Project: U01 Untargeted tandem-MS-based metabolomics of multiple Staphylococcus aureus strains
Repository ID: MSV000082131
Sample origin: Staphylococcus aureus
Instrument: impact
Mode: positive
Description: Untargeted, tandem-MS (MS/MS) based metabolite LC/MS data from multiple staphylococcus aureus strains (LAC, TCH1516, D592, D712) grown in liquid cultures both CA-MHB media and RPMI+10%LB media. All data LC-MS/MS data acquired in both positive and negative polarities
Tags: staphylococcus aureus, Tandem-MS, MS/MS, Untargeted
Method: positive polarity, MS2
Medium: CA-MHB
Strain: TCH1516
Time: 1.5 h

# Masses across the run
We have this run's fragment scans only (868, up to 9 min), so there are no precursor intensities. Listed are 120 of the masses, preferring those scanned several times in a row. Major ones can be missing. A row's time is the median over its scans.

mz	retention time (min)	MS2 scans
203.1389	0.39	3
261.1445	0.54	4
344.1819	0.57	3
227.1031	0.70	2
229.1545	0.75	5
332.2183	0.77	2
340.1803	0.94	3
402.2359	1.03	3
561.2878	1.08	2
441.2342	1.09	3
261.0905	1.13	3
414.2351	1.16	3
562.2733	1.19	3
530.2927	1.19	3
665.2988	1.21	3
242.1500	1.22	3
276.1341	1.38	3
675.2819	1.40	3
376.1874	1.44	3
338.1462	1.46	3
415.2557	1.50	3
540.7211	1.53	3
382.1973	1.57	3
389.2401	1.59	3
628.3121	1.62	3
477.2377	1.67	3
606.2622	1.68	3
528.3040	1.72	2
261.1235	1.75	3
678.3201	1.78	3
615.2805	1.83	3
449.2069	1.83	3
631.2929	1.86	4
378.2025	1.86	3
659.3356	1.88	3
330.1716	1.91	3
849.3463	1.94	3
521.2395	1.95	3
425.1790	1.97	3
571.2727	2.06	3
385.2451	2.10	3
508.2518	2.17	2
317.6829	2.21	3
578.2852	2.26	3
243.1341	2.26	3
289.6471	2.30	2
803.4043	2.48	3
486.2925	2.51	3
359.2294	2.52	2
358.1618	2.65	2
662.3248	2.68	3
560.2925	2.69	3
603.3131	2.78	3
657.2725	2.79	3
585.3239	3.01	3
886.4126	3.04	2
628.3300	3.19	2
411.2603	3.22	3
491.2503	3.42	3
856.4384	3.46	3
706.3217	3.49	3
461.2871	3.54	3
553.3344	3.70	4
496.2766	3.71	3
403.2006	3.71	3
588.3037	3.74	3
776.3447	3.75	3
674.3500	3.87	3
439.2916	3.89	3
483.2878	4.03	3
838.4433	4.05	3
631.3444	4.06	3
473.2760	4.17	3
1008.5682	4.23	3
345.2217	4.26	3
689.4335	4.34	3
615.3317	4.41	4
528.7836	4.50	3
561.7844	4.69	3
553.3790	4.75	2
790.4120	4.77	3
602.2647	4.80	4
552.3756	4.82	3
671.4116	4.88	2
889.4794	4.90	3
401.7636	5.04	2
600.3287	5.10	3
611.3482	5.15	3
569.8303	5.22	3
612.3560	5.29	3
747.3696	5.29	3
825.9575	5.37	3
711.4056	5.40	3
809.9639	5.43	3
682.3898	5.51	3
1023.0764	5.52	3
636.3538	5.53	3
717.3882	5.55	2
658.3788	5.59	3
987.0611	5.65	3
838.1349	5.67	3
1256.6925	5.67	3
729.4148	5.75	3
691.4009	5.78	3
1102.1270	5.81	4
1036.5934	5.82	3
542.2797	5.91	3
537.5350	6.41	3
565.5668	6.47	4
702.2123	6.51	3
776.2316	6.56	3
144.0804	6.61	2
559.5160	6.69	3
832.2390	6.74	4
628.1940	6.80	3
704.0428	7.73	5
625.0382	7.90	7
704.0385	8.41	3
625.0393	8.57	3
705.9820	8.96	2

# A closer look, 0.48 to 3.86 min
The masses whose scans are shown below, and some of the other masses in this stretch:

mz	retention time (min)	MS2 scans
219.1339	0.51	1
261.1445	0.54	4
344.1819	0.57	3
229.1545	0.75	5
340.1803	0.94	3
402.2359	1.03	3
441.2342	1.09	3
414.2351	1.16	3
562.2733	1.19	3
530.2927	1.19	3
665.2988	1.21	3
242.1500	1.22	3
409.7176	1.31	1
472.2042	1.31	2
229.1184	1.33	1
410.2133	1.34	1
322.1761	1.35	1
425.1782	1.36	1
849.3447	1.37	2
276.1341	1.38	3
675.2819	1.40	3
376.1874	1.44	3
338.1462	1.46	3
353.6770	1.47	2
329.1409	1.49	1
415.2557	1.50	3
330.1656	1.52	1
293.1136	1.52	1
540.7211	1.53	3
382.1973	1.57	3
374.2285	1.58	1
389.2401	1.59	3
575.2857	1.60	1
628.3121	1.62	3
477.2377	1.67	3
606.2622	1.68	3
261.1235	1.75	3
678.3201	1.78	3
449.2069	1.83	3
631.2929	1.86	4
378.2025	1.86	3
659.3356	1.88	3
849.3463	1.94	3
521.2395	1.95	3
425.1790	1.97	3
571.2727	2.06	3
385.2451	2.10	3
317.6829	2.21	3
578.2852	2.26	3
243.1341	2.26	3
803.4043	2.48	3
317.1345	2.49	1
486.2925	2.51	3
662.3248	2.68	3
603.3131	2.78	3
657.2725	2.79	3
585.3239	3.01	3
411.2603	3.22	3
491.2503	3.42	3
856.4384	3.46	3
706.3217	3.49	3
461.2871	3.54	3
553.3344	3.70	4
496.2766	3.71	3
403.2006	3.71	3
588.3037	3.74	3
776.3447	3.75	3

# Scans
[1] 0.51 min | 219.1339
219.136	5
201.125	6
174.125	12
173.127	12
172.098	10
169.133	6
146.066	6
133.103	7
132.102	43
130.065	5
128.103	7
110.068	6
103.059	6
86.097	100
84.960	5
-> C9H19N2O4+; most likely C9H18N2O4 as [M+H]+. No structure assigned. (p = 0.96). Class: Carboxylic acids and derivatives.
Assigned peaks: 86.097 C5H12N+; 130.065 C9H8N+; 132.102 C6H14NO2+; 173.127 C8H17N2O2+

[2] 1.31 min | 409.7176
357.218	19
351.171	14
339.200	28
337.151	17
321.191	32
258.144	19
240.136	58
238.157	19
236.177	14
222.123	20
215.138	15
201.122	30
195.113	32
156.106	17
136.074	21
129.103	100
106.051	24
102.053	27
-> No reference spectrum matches. Formula: undetermined. Low-mass fragments fit 129.103 C6H13N2O+, 102.053 C4H8NO2+.

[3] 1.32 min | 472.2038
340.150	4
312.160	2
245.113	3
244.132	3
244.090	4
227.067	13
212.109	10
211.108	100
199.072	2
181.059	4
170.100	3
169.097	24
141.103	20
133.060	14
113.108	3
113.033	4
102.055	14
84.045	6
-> C19H30N5O9+; most likely C19H29N5O9 as [M+H]+. No structure assigned. (p = 0.91). Class: Carboxylic acids and derivatives.
Assigned peaks: 84.045 C4H6NO+; 102.055 C4H8NO2+; 133.060 C4H9N2O3+; 141.103 C7H13N2O+; 169.097 C8H13N2O2+; 181.059 C8H9N2O3+; 211.108 C10H15N2O3+; 227.067 C9H11N2O5+; 244.090 C9H14N3O5+

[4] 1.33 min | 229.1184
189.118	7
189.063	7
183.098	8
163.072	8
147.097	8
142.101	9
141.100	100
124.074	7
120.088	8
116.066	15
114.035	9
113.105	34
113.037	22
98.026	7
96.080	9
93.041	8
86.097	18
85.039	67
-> C10H17N2O4+; most likely C10H16N2O4 as [M+H]+. No structure assigned. (p = 0.92). Class: Carboxylic acids and derivatives. This scan alone may not settle the call.
Ranked candidates for C10H16N2O4 [M+H]+: 2-(5-butan-2-yl-3,6-dioxopiperazin-2-yl)acetic acid, CCC(C)C1NC(=O)C(CC(=O)O)NC1=O (in silico): 9%; CC(C)CC1NC(=O)C(CC(=O)O)NC1=O: 8%; something else: 83%
Assigned peaks: 85.039 C3H5N2O+; 86.097 C5H12N+; 96.080 C6H10N+; 113.037 C9H5+; 113.105 C6H13N2+; 124.074 C7H10NO+; 141.100 C7H13N2O+

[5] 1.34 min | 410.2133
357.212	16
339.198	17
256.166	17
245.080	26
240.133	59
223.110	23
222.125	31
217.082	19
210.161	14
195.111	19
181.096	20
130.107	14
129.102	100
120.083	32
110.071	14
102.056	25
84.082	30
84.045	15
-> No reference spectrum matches. Formula: undetermined. Low-mass fragments fit 84.045 C4H6NO+. Commonly read as 84.045 (glutamate or glutamine fragment), though other structures fit.

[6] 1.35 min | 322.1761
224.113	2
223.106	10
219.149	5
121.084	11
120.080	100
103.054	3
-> Likely Val-Phe-Gly, CC(C)C(N)C(=O)NC(Cc1ccccc1)C(=O)NCC(=O)O or a close isomer (C16H23N3O4, [M+H]+). (p = 0.76). Class: Polypeptides.
Assigned peaks: 120.080 C8H10N+; 219.149 C13H19N2O+; 223.106 C11H15N2O3+

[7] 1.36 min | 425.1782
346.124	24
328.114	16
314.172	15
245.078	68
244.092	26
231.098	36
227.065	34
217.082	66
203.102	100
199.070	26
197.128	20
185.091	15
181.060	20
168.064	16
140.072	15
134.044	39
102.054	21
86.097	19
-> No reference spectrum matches. Formula: undetermined. Low-mass fragments fit 102.054 C4H8NO2+, 86.097 C5H12N+. Commonly read as 86.097 (leucine or isoleucine immonium), though other structures fit.

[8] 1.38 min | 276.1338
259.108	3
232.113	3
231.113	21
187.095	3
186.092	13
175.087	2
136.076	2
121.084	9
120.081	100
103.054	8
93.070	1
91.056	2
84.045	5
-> Tentatively Cyclo(S-Phe-S-Gln), NC(=O)CCC1NC(=O)C(Cc2ccccc2)NC1=O or a related isomer (C14H17N3O3, [M+H]+). (p = 0.66). Class: Carboxylic acids and derivatives.
Assigned peaks: 84.045 C4H6NO+; 103.054 C8H7+; 120.081 C8H10N+; 186.092 C12H12NO+; 231.113 C13H15N2O2+

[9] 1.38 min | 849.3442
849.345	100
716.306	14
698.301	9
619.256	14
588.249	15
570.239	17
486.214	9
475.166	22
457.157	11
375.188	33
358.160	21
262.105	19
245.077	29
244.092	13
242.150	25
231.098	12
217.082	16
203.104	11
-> Best ion formula, uncertain: C33H53N8O18+. (p = 0.67).
Assigned peaks: 203.104 C9H11N6+; 242.150 C11H20N3O3+; 849.345 C33H53N8O18+ precursor

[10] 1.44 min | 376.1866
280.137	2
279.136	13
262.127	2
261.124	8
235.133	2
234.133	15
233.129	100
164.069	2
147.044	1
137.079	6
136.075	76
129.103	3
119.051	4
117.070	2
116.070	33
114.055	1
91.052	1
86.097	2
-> Tentatively Pro-Tyr-Pro, O=C(NC(Cc1ccc(O)cc1)C(=O)N1CCCC1C(=O)O)C1CCCN1 or a related isomer (C19H25N3O5, [M+H]+). (p = 0.64). Class: Polypeptides.
Assigned peaks: 116.070 C5H10NO2+; 136.075 C8H10NO+; 233.129 C13H17N2O2+

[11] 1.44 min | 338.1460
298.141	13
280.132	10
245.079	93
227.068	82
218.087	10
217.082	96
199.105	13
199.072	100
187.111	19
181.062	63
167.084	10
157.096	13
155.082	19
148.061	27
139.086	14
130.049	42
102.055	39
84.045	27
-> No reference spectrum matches. Formula: undetermined. Low-mass fragments fit 102.055 C4H8NO2+, 84.045 C4H6NO+. Commonly read as 84.045 (glutamate or glutamine fragment), though other structures fit.

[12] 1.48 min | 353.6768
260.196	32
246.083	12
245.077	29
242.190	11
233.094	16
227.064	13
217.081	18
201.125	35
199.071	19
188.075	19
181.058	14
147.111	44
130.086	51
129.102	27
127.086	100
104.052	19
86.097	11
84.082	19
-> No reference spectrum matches. Formula: undetermined. Low-mass fragments fit 147.111 C6H15N2O2+, 86.097 C5H12N+.

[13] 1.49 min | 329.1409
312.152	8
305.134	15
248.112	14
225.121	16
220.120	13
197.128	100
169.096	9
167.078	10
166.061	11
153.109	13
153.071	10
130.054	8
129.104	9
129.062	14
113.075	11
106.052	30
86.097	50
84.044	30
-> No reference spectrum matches. Formula: undetermined. Losses from the precursor: C6H8O6 to 153.109. Low-mass fragments fit 86.097 C5H12N+, 84.044 C4H6NO+. Commonly read as 86.097 (leucine or isoleucine immonium), 84.044 (glutamate or glutamine fragment), though other structures fit.

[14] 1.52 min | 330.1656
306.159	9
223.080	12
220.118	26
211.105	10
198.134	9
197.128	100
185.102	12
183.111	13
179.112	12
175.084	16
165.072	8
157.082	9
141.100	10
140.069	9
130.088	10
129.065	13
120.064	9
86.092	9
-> C14H24N3O6+; most likely C14H23N3O6 as [M+H]+. No structure assigned. This scan alone may not settle the call. (p = 0.75).
Assigned peaks: 120.064 C4H10NO3+; 129.065 C5H9N2O2+; 140.069 C7H10NO2+; 175.084 C10H11N2O+; 183.111 C9H15N2O2+; 197.128 C10H17N2O2+; 220.118 C9H18NO5+

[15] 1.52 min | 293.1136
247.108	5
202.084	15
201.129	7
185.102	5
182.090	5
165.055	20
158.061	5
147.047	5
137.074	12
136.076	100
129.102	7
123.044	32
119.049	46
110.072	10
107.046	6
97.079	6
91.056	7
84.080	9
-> C14H17N2O5+; most likely C14H16N2O5 as [M+H]+. No structure assigned. (p = 0.83). Class: Carboxylic acids and derivatives.
Ranked candidates: Glutamyltyrosine, NC(CCC(=O)NC(Cc1ccc(O)cc1)C(=O)O)C(=O)O as [M+H-H2O]+: 18%; NC(=O)C1CC(=O)N(C(Cc2ccc(O)cc2)C(=O)O)C1 as [M+H]+: 4%; something else: 78%
Assigned peaks: 84.080 C5H10N+; 107.046 C2H7N2O3+; 119.049 C8H7O+; 123.044 C7H7O2+; 129.102 C6H13N2O+; 136.076 C8H10NO+; 158.061 C10H8NO+; 165.055 C9H9O3+; 202.084 C12H12NO2+; 247.108 C13H15N2O3+

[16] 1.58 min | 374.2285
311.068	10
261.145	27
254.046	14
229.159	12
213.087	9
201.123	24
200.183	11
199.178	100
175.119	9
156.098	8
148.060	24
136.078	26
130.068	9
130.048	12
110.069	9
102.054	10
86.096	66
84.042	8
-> C17H32N3O6+; most likely C17H31N3O6 as [M+H]+. No structure assigned. This scan alone may not settle the call. (p = 0.73).
Ranked candidates for C17H31N3O6 [M+H]+: Leu-Leu-Glu, CC(C)CC(N)C(=O)NC(CC(C)C)C(=O)NC(CCC(=O)O)C(=O)O: 15%; Ile-Ile-Glu, CCC(C)C(N)C(=O)NC(C(=O)NC(CCC(=O)O)C(=O)O)C(C)CC: 6%; Ile-Leu-Glu, CCC(C)C(N)C(=O)NC(CC(C)C)C(=O)NC(CCC(=O)O)C(=O)O: 6%; Leu-Ile-Glu, CCC(C)C(NC(=O)C(N)CC(C)C)C(=O)NC(CCC(=O)O)C(=O)O: 3%; Leu-Glu-Leu, CC(C)CC(N)C(=O)NC(CCC(=O)O)C(=O)NC(CC(C)C)C(=O)O: 3%; something else: 67%
Assigned peaks: 86.096 C5H12N+; 102.054 C4H8NO2+; 110.069 C5H8N3+; 130.048 C5H8NO3+; 148.060 C5H10NO4+; 199.178 C11H23N2O+; 201.123 C9H17N2O3+; 213.087 C9H13N2O4+; 229.159 C16H21O+

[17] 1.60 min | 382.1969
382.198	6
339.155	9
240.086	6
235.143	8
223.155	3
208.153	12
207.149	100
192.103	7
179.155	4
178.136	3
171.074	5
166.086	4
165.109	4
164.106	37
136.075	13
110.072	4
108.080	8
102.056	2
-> Best ion formula, uncertain: C18H28N3O6+. (p = 0.69).
Assigned peaks: 108.080 C7H10N+; 136.075 C8H10NO+; 164.106 C10H14NO+; 171.074 C7H11N2O3+; 179.155 C11H19N2+; 207.149 C12H19N2O+; 235.143 C13H19N2O2+; 240.086 C11H14NO5+; 339.155 C16H23N2O6+; 382.198 C18H28N3O6+ precursor

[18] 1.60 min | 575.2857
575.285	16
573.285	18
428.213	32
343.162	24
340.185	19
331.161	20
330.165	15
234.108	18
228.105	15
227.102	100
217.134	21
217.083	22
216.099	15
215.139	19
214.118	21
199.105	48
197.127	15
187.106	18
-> Tentatively NC(=O)CCC(NC(=O)C1CCCN1C(=O)C1CCCN1C(=O)C(N)Cc1ccccc1)C(=O)NC(CO)C(=O)O or a related isomer (C27H38N6O8, [M+H]+). (p = 0.56). Class: Polypeptides. This scan alone may not settle the call.
Assigned peaks: 187.106 C8H15N2O3+; 197.127 C10H17N2O2+; 214.118 C9H16N3O3+; 215.139 C10H19N2O3+; 217.134 C13H17N2O+; 234.108 C8H16N3O5+; 330.165 C14H24N3O6+; 340.185 C16H26N3O5+; 575.285 C27H39N6O8+ precursor

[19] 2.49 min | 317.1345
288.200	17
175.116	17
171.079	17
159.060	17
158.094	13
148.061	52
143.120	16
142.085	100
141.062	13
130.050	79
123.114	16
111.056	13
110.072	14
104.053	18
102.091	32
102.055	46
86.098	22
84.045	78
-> C13H21N2O7+; most likely C13H20N2O7 as [M+H]+. No structure assigned. (p = 0.91). Class: Carboxylic acids and derivatives.
Assigned peaks: 84.045 C4H6NO+; 102.055 C4H8NO2+; 102.091 C5H12NO+; 111.056 C5H7N2O+; 130.050 C5H8NO3+; 142.085 C7H12NO2+; 148.061 C5H10NO4+; 158.094 C11H12N+; 171.079 C12H11O+

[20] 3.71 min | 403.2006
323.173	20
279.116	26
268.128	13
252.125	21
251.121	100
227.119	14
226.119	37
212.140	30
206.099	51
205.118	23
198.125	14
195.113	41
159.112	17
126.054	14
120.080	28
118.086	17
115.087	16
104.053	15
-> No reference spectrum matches. Formula: undetermined. Low-mass fragments fit 120.080 C8H10N+, 118.086 C5H12NO2+, 115.087 C5H11N2O+. Commonly read as 120.080 (phenylalanine immonium), though other structures fit.

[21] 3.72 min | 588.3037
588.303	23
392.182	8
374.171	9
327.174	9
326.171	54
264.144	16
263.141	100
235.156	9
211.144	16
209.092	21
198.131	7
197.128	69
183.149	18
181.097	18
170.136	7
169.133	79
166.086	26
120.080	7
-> Likely CC(C)C(NC(=O)C1CCCN1)C(=O)NC(CCC(=O)O)C(=O)N1CCCC1C(=O)NC(Cc1ccccc1)C(=O)O or a close isomer (C29H41N5O8, [M+H]+). (p = 0.79). Class: Polypeptides.
Assigned peaks: 120.080 C8H10N+; 166.086 C9H12NO2+; 169.133 C9H17N2O+; 181.097 C9H13N2O2+; 183.149 C10H19N2O+; 197.128 C10H17N2O2+; 209.092 C10H13N2O3+; 211.144 C11H19N2O2+; 263.141 C19H19O+; 374.171 C19H24N3O5+; 588.303 C29H42N5O8+ precursor

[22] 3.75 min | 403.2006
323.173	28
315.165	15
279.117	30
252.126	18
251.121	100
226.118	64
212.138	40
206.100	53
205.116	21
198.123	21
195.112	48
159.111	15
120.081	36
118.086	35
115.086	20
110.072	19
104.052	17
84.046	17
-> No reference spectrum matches. Formula: undetermined. Low-mass fragments fit 120.081 C8H10N+, 118.086 C5H12NO2+, 115.086 C5H11N2O+. Commonly read as 120.081 (phenylalanine immonium), though other structures fit.

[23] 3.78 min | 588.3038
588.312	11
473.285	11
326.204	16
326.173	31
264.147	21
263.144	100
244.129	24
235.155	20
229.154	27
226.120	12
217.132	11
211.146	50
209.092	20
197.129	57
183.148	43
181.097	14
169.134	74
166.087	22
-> Tentatively CC(C)C(NC(=O)C1CCCN1)C(=O)NC(CCC(=O)O)C(=O)N1CCCC1C(=O)NC(Cc1ccccc1)C(=O)O or a related isomer (C29H41N5O8, [M+H]+). (p = 0.50).
Ranked candidates for C29H41N5O8 [M+H]+: CC(C)C(NC(=O)C1CCCN1)C(=O)NC(CCC(=O)O)C(=O)N1CCCC1C(=O)NC(Cc1ccccc1)C(=O)O: 12%; something else: 88%
Assigned peaks: 166.087 C9H12NO2+; 169.134 C9H17N2O+; 181.097 C9H13N2O2+; 183.148 C10H19N2O+; 197.129 C10H17N2O2+; 209.092 C10H13N2O3+; 211.146 C16H19+; 217.132 C13H17N2O+; 229.154 C11H21N2O3+; 235.155 C12H19N4O+; 244.129 C10H18N3O4+; 263.144 C19H19O+; 326.173 C20H24NO3+

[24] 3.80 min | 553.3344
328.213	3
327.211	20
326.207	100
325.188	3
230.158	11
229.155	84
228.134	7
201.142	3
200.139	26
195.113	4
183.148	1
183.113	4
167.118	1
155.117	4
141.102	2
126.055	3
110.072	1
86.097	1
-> Tentatively CCC(C)C(NC(=O)C(N)CC(N)=O)C(=O)N1CCCC1C(=O)N1CCCC1C(=O)NC(CC(C)C)C(=O)O or a related isomer (C26H44N6O7, [M+H]+). (p = 0.52). Class: Polypeptides.
Assigned peaks: 195.113 C10H15N2O2+; 200.139 C9H18N3O2+; 228.134 C10H18N3O3+; 229.155 C11H21N2O3+

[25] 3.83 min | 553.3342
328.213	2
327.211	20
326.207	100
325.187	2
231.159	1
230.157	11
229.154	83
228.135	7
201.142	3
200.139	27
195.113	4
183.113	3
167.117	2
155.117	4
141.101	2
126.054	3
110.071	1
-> Tentatively CCC(C)C(NC(=O)C(N)CC(N)=O)C(=O)N1CCCC1C(=O)N1CCCC1C(=O)NC(CC(C)C)C(=O)O or a related isomer (C26H44N6O7, [M+H]+). (p = 0.52). Class: Polypeptides.
Assigned peaks: 155.117 C8H15N2O+; 200.139 C9H18N3O2+; 229.154 C11H21N2O3+

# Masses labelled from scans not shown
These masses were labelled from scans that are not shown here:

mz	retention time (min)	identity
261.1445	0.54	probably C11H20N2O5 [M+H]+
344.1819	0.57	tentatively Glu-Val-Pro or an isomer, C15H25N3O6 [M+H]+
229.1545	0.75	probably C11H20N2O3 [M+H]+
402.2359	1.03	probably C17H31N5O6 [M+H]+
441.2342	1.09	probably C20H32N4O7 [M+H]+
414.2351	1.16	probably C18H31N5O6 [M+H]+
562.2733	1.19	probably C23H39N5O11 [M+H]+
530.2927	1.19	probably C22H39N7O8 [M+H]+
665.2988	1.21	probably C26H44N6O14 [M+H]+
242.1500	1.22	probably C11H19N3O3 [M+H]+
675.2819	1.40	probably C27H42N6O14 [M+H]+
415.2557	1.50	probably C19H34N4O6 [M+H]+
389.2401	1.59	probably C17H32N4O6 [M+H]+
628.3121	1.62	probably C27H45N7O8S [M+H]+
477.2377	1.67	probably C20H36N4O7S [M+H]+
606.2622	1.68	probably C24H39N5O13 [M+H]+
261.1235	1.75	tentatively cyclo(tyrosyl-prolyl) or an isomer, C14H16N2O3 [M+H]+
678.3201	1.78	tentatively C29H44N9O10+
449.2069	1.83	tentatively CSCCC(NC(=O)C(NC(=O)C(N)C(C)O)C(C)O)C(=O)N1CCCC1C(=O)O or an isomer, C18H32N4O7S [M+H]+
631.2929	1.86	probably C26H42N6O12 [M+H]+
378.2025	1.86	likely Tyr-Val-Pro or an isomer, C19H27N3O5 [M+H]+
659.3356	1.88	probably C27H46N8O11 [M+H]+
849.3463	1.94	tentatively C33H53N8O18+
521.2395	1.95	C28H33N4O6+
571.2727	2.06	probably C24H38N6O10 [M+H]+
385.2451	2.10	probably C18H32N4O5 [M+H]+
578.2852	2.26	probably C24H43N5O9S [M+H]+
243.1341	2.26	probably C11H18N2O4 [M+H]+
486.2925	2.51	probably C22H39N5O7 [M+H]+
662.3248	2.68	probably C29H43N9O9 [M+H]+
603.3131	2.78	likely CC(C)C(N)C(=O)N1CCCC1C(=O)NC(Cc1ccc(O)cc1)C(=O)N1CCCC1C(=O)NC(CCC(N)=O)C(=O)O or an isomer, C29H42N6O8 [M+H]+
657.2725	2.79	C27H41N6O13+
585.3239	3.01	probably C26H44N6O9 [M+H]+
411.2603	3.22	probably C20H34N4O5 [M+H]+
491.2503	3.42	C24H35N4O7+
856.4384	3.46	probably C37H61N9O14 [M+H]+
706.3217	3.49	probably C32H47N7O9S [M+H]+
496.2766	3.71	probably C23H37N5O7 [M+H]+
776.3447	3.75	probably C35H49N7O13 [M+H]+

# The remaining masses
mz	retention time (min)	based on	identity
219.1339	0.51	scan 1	probably C9H18N2O4 [M+H]+
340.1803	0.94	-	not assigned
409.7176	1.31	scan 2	not assigned
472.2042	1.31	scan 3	probably C19H29N5O9 [M+H]+
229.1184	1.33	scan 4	probably C10H16N2O4 [M+H]+
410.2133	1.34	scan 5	not assigned
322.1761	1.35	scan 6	likely Val-Phe-Gly or an isomer, C16H23N3O4 [M+H]+
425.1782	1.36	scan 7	not assigned
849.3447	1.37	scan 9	tentatively C33H53N8O18+
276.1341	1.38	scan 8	tentatively Cyclo(S-Phe-S-Gln) or an isomer, C14H17N3O3 [M+H]+
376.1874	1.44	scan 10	tentatively Pro-Tyr-Pro or an isomer, C19H25N3O5 [M+H]+
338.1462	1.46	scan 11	not assigned
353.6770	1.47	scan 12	not assigned
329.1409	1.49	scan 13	not assigned
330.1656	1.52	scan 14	probably C14H23N3O6 [M+H]+
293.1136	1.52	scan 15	probably C14H16N2O5 [M+H]+
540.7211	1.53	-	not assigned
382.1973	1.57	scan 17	tentatively C18H28N3O6+
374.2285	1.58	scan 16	probably C17H31N3O6 [M+H]+
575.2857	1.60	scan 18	tentatively NC(=O)CCC(NC(=O)C1CCCN1C(=O)C1CCCN1C(=O)C(N)Cc1ccccc1)C(=O)NC(CO)C(=O)O or an isomer, C27H38N6O8 [M+H]+
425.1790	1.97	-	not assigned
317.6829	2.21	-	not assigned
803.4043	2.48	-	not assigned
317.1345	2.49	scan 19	probably C13H20N2O7 [M+H]+
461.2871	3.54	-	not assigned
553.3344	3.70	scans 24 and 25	tentatively CCC(C)C(NC(=O)C(N)CC(N)=O)C(=O)N1CCCC1C(=O)N1CCCC1C(=O)NC(CC(C)C)C(=O)O or an isomer, C26H44N6O7 [M+H]+
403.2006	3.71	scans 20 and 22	not assigned
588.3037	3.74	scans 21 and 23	likely CC(C)C(NC(=O)C1CCCN1)C(=O)NC(CCC(=O)O)C(=O)N1CCCC1C(=O)NC(Cc1ccccc1)C(=O)O or an isomer, C29H41N5O8 [M+H]+